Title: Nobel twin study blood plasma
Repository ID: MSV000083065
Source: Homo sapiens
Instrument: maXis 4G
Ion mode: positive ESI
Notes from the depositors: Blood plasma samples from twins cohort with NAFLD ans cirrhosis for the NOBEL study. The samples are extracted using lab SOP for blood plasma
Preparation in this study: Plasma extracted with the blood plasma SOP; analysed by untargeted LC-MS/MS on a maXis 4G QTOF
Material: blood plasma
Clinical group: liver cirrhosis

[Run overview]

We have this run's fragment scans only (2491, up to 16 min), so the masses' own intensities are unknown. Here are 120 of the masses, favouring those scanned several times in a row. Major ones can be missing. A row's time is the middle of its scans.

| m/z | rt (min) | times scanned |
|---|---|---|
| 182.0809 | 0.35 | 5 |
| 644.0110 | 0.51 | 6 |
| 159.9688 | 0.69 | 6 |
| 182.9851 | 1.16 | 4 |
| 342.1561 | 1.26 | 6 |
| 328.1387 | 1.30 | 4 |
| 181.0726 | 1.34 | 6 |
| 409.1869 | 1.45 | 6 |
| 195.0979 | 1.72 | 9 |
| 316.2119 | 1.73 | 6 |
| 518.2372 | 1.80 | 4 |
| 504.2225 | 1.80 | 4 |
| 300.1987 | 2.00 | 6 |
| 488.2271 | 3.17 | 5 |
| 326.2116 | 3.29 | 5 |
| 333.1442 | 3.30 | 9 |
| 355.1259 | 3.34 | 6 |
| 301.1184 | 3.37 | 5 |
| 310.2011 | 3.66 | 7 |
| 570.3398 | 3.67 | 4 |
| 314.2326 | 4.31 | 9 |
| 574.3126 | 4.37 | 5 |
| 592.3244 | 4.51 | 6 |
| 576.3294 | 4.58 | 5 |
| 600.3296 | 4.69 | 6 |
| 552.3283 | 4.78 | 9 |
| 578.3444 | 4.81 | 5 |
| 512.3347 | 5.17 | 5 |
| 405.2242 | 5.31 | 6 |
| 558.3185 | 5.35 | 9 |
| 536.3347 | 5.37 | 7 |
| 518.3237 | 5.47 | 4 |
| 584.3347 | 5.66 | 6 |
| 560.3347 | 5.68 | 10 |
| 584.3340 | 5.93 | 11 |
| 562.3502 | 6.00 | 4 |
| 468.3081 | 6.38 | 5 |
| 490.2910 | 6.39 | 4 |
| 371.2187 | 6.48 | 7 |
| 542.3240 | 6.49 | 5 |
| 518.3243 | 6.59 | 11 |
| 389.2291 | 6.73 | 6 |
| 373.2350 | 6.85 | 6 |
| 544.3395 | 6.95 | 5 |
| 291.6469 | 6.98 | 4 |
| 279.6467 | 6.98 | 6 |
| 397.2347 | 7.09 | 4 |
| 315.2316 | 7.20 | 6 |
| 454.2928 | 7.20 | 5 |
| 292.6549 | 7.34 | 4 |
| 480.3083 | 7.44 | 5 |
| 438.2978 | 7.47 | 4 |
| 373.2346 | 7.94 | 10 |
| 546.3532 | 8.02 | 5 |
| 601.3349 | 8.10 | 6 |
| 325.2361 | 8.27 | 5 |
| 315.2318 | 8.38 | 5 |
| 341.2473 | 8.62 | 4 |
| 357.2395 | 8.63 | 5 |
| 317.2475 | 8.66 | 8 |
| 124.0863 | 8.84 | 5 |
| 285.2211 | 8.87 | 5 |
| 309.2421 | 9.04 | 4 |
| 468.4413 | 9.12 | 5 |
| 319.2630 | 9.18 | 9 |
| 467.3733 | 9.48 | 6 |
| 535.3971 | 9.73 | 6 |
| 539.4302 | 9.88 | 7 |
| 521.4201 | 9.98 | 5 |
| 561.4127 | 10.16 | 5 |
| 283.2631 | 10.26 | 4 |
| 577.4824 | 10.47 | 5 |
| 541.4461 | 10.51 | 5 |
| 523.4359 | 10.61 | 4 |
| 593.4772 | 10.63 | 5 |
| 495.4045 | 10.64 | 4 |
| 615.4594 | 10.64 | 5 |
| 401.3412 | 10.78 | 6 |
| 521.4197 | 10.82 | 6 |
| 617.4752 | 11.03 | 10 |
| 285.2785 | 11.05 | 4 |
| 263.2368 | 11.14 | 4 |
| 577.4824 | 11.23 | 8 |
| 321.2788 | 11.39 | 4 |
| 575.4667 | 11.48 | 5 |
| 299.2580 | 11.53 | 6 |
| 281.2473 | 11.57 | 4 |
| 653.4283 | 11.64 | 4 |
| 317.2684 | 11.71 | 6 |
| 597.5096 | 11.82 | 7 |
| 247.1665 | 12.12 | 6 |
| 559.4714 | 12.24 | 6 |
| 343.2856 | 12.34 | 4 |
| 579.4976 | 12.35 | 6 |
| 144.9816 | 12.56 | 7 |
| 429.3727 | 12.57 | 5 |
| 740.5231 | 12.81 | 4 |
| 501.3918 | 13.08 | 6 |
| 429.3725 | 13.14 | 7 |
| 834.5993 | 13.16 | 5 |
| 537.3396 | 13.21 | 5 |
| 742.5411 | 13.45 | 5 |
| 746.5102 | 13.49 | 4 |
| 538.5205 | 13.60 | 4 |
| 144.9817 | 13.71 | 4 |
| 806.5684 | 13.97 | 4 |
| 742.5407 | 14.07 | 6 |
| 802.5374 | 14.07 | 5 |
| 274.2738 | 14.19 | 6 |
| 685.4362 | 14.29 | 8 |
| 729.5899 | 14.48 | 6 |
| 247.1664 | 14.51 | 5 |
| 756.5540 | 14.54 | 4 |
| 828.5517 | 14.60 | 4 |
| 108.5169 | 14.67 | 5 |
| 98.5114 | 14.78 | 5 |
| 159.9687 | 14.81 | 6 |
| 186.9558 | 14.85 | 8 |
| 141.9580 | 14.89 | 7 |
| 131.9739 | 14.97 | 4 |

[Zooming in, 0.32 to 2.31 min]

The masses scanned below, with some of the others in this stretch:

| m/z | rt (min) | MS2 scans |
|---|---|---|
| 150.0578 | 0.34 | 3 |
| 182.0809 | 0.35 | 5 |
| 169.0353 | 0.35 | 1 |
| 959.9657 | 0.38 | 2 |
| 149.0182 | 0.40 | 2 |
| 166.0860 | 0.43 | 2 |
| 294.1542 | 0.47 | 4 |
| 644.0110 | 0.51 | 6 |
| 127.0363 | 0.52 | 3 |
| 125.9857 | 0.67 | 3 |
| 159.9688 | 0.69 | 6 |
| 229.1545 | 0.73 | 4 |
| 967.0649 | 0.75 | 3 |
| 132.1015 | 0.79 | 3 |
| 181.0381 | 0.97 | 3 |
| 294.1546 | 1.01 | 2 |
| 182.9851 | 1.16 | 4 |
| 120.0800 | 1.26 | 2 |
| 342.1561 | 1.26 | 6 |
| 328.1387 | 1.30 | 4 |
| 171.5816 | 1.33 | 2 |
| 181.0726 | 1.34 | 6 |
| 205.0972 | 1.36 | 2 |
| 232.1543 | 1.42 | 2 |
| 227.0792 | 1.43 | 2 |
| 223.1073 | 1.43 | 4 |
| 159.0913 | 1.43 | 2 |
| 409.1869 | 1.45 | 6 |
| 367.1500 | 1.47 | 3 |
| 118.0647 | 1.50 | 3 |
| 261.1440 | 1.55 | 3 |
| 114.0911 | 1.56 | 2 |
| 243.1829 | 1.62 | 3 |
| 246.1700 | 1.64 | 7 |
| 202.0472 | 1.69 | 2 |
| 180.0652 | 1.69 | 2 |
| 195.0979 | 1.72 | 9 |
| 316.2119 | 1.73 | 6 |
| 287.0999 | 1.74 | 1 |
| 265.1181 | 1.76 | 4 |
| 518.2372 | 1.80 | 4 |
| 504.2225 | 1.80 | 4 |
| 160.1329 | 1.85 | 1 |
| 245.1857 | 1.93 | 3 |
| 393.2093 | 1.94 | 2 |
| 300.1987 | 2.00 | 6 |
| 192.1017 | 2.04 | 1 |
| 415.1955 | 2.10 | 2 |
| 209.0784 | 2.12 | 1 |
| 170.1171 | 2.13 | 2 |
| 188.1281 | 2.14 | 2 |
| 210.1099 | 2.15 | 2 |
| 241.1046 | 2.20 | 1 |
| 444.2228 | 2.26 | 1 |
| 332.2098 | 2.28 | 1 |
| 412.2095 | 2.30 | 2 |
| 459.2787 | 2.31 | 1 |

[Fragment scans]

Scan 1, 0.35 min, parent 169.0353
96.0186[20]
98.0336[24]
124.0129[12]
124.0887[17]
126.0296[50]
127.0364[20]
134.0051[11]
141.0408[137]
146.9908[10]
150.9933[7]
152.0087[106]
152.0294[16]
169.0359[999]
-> [M+H]+, C5H4N4O3, O=c1[nH]c(=O)c2[nH]c(=O)[nH]c2[nH]1, Uric acid [level 2].
Fragment ions:
169.0359 = precursor
141.0408 = C4H5N4O2+ loss of CO
126.0296 = C4H4N3O2+ loss of HNCO
124.0129 = C4H2N3O2+ loss of CH3NO
98.0336 = C3H4N3O+ loss of C2HNO2
96.0186 = C3H2N3O+ loss of C2H3NO2

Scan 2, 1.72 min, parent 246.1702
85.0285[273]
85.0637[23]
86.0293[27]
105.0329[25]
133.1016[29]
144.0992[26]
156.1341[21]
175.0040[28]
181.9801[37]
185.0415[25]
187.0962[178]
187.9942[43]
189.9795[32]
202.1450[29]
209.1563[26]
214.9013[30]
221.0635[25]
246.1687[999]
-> The ion is C12H24NO4+.
Fragment ions:
246.1687 = precursor
187.0962 = C9H15O4+ loss of C3H9N
133.1016 = C10H13+
105.0329 = C7H5O+
85.0637 = C5H9O+ loss of C7H15NO3
85.0285 = C4H5O2+ loss of C8H19NO2

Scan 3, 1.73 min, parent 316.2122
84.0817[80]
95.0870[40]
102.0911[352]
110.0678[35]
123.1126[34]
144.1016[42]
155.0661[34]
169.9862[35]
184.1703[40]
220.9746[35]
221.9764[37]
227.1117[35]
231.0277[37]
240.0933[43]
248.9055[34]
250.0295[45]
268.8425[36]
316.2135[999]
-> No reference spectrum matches. Formula: undetermined. Mass differences fit C5H8O4 to 184.1703. Small ions: 144.1016 C7H14NO2+, 102.0911 C5H12NO+.

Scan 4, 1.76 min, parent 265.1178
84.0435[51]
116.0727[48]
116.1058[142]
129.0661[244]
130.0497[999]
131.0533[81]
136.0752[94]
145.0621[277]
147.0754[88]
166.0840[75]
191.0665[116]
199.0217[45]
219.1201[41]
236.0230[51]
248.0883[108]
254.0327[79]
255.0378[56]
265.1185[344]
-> [M+H]+ of C13H16N2O4; best candidate, uncertain: Phenylacetylglutamine, NC(=O)CCC(NC(=O)Cc1ccccc1)C(=O)O.
Fragment ions:
265.1185 = precursor
147.0754 = C5H11N2O3+ loss of C8H6O
136.0752 = C8H10NO+ loss of C5H7NO3
130.0497 = C5H8NO3+ loss of C8H9NO
129.0661 = C5H9N2O2+ loss of C8H8O2
84.0435 = C4H6NO+ loss of C9H11NO3
Structure candidates for C13H16N2O4 [M+H]+, most likely first:
Phenylacetylglutamine, NC(=O)CCC(NC(=O)Cc1ccccc1)C(=O)O 0.58
other 0.42

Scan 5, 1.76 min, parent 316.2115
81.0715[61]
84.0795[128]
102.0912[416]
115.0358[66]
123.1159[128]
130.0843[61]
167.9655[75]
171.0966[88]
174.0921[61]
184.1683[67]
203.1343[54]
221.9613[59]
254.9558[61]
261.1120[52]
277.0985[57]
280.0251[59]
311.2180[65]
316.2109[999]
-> C16H30NO5+; most likely C16H29NO5 as [M+H]+. No structure assigned.

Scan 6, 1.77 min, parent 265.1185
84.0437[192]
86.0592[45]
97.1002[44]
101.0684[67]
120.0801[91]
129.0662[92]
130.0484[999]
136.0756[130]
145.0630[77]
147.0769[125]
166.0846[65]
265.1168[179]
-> Likely Phenylacetylglutamine, NC(=O)CCC(NC(=O)Cc1ccccc1)C(=O)O (C13H16N2O4, [M+H]+).

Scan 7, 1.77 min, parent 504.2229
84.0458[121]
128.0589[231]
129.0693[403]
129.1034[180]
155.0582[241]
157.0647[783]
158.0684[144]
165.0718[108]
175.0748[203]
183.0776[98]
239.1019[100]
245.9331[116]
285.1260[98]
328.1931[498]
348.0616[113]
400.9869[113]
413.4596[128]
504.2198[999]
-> The ion is C26H34NO9+. A better scan would help confirm this.

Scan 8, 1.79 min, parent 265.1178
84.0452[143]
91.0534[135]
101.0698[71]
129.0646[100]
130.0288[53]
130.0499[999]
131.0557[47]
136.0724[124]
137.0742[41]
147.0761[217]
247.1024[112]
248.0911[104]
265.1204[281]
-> Tentative: Phenylacetylglutamine (C13H16N2O4, [M+H]+), N=C(O)CCC(N=C(O)Cc1ccccc1)C(=O)O, or a close isomer.
Fragment ions:
265.1204 = precursor
248.0911 = C13H14NO4+ loss of NH3
147.0761 = C5H11N2O3+ loss of C8H6O
130.0499 = C5H8NO3+ loss of C8H9NO
129.0646 = C5H9N2O2+ loss of C8H8O2
101.0698 = C4H9N2O+ loss of C9H8O3
91.0534 = C7H7+ loss of C6H10N2O4

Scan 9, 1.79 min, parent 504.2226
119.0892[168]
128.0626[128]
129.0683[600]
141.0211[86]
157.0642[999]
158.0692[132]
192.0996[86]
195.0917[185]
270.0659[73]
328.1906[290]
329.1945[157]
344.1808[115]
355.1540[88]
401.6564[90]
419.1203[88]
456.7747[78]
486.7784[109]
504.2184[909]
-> Ion formula probably C26H34NO9+.
Fragment ions:
504.2184 = precursor
355.1540 = C21H23O5+ loss of C5H11NO4
344.1808 = C17H28O7+•
329.1945 = C17H29O6+ loss of C9H5NO3
328.1906 = C20H26NO3+ loss of C6H8O6
157.0642 = C11H9O+
128.0626 = C10H8+•

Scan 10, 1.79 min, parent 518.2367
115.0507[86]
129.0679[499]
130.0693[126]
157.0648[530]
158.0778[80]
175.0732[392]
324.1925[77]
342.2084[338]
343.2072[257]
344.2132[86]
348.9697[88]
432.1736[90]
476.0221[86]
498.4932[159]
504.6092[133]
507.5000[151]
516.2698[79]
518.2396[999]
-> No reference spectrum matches. Formula: undetermined.

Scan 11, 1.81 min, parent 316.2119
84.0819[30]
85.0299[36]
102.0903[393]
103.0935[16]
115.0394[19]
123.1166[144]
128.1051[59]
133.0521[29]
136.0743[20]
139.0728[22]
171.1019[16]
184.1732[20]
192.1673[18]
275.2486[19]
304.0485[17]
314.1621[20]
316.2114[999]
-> Ion formula probably C16H30NO5+. A better scan would help confirm this.
Fragment ions:
316.2114 = precursor
171.1019 = C9H15O3+ loss of C7H15NO2
136.0743 = C8H10NO+
123.1166 = C9H15+ loss of C7H15NO5
115.0394 = C5H7O3+
102.0903 = C5H12NO+
Structure candidates, most likely first:
Artemether, COC1OC2OC3(C)CCC4C(C)CCC(C1C)C24OO3 as [M+NH4]+ 0.07
COC(=O)CCC(=O)OCCN1C(C)(C)CC(O)CC1(C)C as [M+H]+ 0.03
other 0.90

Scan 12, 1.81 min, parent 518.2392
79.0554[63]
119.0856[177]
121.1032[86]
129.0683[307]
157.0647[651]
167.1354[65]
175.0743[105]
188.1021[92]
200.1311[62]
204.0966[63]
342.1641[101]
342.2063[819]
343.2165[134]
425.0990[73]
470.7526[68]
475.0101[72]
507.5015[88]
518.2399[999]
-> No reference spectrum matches. Formula: undetermined. Mass differences fit C6H8O6 to 342.2063. Small ions: 119.0856 C9H11+.

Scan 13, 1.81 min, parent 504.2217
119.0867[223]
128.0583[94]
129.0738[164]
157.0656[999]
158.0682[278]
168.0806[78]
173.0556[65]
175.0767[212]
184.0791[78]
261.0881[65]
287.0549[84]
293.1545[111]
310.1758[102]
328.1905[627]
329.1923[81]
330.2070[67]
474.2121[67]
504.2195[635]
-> The ion is C26H34NO9+. A better scan would help confirm this.

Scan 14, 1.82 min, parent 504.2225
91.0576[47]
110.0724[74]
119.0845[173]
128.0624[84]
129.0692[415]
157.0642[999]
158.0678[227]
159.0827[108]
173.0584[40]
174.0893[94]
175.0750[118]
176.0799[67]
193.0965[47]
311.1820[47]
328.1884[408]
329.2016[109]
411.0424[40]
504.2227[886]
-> The ion is C26H34NO9+.
Fragment ions:
504.2227 = precursor
328.1884 = C20H26NO3+ loss of C6H8O6
175.0750 = C11H11O2+
173.0584 = C11H9O2+
157.0642 = C11H9O+
129.0692 = C10H9+
119.0845 = C9H11+

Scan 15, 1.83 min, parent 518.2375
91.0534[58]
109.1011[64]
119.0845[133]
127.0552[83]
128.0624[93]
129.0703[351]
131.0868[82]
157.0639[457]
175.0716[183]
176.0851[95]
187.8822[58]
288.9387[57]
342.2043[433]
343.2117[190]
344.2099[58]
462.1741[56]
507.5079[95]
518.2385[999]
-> Ion formula probably C27H36NO9+.
Fragment ions:
518.2385 = precursor
462.1741 = C23H28NO9+ loss of C4H8
343.2117 = C21H29NO3+•
342.2043 = C21H28NO3+ loss of C6H8O6
157.0639 = C11H9O+
129.0703 = C10H9+
128.0624 = C10H8+•
119.0845 = C9H11+
109.1011 = C8H13+
91.0534 = C7H7+

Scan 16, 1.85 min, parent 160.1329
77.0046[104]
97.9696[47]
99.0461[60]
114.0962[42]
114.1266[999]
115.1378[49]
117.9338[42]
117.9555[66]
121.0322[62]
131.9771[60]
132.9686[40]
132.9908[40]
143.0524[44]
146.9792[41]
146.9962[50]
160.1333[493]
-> The ion is C8H18NO2+. Class: Carboxylic acids and derivatives.
Fragment ions:
160.1333 = precursor
114.1266 = C7H16N+ loss of CH2O2

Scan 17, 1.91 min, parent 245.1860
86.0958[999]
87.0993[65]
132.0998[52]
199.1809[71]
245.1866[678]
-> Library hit: Leucylleucine; C12H24N2O3; [M+H]+; CC(C)CC(N)C(=O)NC(CC(C)C)C(=O)O. Ambiguous: H-Leu-Ile-OH (CCC(C)C(NC(=O)C(N)CC(C)C)C(=O)O) fits too.
Fragment ions:
245.1866 = precursor
86.0958 = C5H12N+ loss of C7H13NO3

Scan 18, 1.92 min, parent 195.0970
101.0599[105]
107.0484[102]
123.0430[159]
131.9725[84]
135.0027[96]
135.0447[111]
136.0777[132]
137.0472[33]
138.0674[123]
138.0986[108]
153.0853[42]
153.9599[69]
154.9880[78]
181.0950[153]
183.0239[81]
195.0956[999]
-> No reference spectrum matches. Formula: undetermined. Mass differences fit C2H2O to 153.0853.

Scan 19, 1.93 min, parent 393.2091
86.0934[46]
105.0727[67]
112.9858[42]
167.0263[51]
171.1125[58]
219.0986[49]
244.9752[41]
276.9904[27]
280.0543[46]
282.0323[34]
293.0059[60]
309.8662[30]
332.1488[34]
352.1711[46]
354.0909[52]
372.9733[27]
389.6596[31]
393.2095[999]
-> Ion formula probably C16H34NaO9+. This ion alone may not settle the call.

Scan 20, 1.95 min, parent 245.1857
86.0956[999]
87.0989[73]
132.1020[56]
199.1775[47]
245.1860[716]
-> C12H25N2O3+; most likely C12H24N2O3 as [M+H]+. No structure assigned.
Fragment ions:
245.1860 = precursor
132.1020 = C6H14NO2+ loss of C6H11NO
86.0956 = C5H12N+ loss of C7H13NO3

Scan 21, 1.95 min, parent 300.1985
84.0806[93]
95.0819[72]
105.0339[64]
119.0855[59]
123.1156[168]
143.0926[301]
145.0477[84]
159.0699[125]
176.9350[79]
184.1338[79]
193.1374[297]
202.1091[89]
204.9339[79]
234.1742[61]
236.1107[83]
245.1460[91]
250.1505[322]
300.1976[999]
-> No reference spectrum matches. Formula: undetermined. Small ions: 84.0806 C5H10N+. Possible markers: 84.0806 (lysine or pipecolate immonium).

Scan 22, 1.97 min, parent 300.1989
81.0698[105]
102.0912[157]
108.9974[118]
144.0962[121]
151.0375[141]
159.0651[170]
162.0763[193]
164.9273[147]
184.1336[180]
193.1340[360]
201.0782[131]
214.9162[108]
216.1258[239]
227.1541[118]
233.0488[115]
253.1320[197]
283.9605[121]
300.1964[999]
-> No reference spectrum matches. Formula: undetermined. Small ions: 102.0912 C5H12NO+, 81.0698 C6H9+.

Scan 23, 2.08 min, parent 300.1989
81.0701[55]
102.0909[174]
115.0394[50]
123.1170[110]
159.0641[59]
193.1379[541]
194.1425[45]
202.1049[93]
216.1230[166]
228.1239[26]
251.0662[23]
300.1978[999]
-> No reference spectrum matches. Formula: undetermined. Small ions: 102.0909 C5H12NO+, 81.0701 C6H9+.

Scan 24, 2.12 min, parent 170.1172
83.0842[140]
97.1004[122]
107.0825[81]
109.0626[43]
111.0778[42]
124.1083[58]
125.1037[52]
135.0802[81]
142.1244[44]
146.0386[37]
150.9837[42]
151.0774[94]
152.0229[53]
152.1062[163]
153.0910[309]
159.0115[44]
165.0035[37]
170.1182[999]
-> C9H16NO2+; most likely C9H15NO2 as [M+H]+. No structure assigned.

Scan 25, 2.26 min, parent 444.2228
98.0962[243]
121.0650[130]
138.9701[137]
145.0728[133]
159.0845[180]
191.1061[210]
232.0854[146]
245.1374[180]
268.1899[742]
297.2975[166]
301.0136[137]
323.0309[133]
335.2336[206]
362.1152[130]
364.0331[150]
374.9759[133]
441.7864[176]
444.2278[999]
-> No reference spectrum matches. Formula: undetermined. Mass differences fit C6H8O6 to 268.1899. Small ions: 98.0962 C6H12N+.

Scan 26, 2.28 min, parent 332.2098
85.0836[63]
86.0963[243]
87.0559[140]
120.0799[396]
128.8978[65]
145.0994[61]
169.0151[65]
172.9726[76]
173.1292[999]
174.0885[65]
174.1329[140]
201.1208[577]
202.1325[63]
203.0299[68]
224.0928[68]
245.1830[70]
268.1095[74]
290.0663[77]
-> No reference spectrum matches. Formula: undetermined. Small ions: 120.0799 C8H10N+, 86.0963 C5H12N+. Possible markers: 120.0799 (phenylalanine immonium), 86.0963 (leucine or isoleucine immonium).

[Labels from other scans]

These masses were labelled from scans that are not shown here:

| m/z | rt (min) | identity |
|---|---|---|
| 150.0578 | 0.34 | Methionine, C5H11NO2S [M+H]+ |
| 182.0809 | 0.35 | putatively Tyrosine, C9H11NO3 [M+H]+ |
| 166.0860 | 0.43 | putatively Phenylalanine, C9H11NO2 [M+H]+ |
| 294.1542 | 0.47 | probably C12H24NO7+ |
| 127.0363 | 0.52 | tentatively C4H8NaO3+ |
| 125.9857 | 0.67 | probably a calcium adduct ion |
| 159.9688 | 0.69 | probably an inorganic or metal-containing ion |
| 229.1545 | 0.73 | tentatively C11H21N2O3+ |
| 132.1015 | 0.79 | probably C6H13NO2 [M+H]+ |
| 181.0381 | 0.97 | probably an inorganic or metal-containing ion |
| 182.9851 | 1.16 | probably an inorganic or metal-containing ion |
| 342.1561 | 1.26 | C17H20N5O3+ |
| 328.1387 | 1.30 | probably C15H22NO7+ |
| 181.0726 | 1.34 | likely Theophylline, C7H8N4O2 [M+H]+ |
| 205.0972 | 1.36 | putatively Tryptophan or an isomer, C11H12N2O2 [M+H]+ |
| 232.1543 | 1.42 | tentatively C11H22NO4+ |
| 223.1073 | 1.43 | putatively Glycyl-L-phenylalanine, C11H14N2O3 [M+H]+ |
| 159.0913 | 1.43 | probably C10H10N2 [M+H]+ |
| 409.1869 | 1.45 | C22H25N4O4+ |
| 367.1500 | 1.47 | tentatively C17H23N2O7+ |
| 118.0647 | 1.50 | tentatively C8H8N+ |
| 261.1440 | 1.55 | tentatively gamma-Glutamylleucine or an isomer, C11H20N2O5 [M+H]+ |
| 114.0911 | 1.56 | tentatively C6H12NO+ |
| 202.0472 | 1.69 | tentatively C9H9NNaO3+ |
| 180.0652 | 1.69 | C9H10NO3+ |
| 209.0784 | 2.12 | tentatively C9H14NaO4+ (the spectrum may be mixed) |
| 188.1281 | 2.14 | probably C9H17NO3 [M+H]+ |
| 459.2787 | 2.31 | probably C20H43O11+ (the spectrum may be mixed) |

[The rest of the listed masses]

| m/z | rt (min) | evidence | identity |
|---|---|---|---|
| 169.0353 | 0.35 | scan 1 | putatively Uric acid, C5H4N4O3 [M+H]+ |
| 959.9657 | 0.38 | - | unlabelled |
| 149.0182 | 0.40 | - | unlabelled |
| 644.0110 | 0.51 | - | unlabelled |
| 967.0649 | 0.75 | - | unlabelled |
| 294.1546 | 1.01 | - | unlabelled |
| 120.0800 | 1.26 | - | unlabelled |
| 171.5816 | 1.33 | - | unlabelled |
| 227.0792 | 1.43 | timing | probably [M+Na]+ of the molecule that gives 205.0972 (putatively Tryptophan or an isomer) |
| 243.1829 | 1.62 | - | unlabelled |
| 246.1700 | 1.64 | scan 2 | C12H24NO4+ |
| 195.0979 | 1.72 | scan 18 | unlabelled |
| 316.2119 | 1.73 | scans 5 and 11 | probably C16H29NO5 [M+H]+ |
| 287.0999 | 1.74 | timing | probably [M+Na]+ of the molecule that gives 265.1181 (likely Phenylacetylglutamine) |
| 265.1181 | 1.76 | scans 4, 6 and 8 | likely Phenylacetylglutamine, C13H16N2O4 [M+H]+ |
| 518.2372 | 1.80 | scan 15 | tentatively C27H36NO9+ |
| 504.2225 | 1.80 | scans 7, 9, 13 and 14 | probably C26H34NO9+ |
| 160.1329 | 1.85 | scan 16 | C8H18NO2+ |
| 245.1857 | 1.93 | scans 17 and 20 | putatively Leucylleucine or an isomer, C12H24N2O3 [M+H]+ |
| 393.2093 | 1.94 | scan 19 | tentatively C16H34NaO9+ |
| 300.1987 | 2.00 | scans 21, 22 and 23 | unlabelled |
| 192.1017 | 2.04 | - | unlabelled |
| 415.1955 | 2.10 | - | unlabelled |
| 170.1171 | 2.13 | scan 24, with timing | probably [M+H-H2O]+ of the molecule that gives 188.1281 (C9H17NO3) |
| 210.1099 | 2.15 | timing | probably [M+Na]+ of the molecule that gives 188.1281 (C9H17NO3) |
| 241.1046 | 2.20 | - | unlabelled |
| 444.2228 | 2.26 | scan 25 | unlabelled |
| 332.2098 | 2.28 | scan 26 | unlabelled |
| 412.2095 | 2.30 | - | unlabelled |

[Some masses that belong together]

- At 1.36 min, 2 masses probably come from one molecule, putatively Tryptophan or an isomer (C11H12N2O2): 205.0972 [M+H]+ and 227.0792 [M+Na]+.
- At 1.76 min, 2 masses probably come from one molecule, likely Phenylacetylglutamine (C13H16N2O4): 265.1181 [M+H]+ and 287.0999 [M+Na]+.
- At 2.14 min, 3 masses probably come from one molecule, C9H17NO3: 188.1281 [M+H]+, 210.1099 [M+Na]+ and 170.1171 [M+H-H2O]+.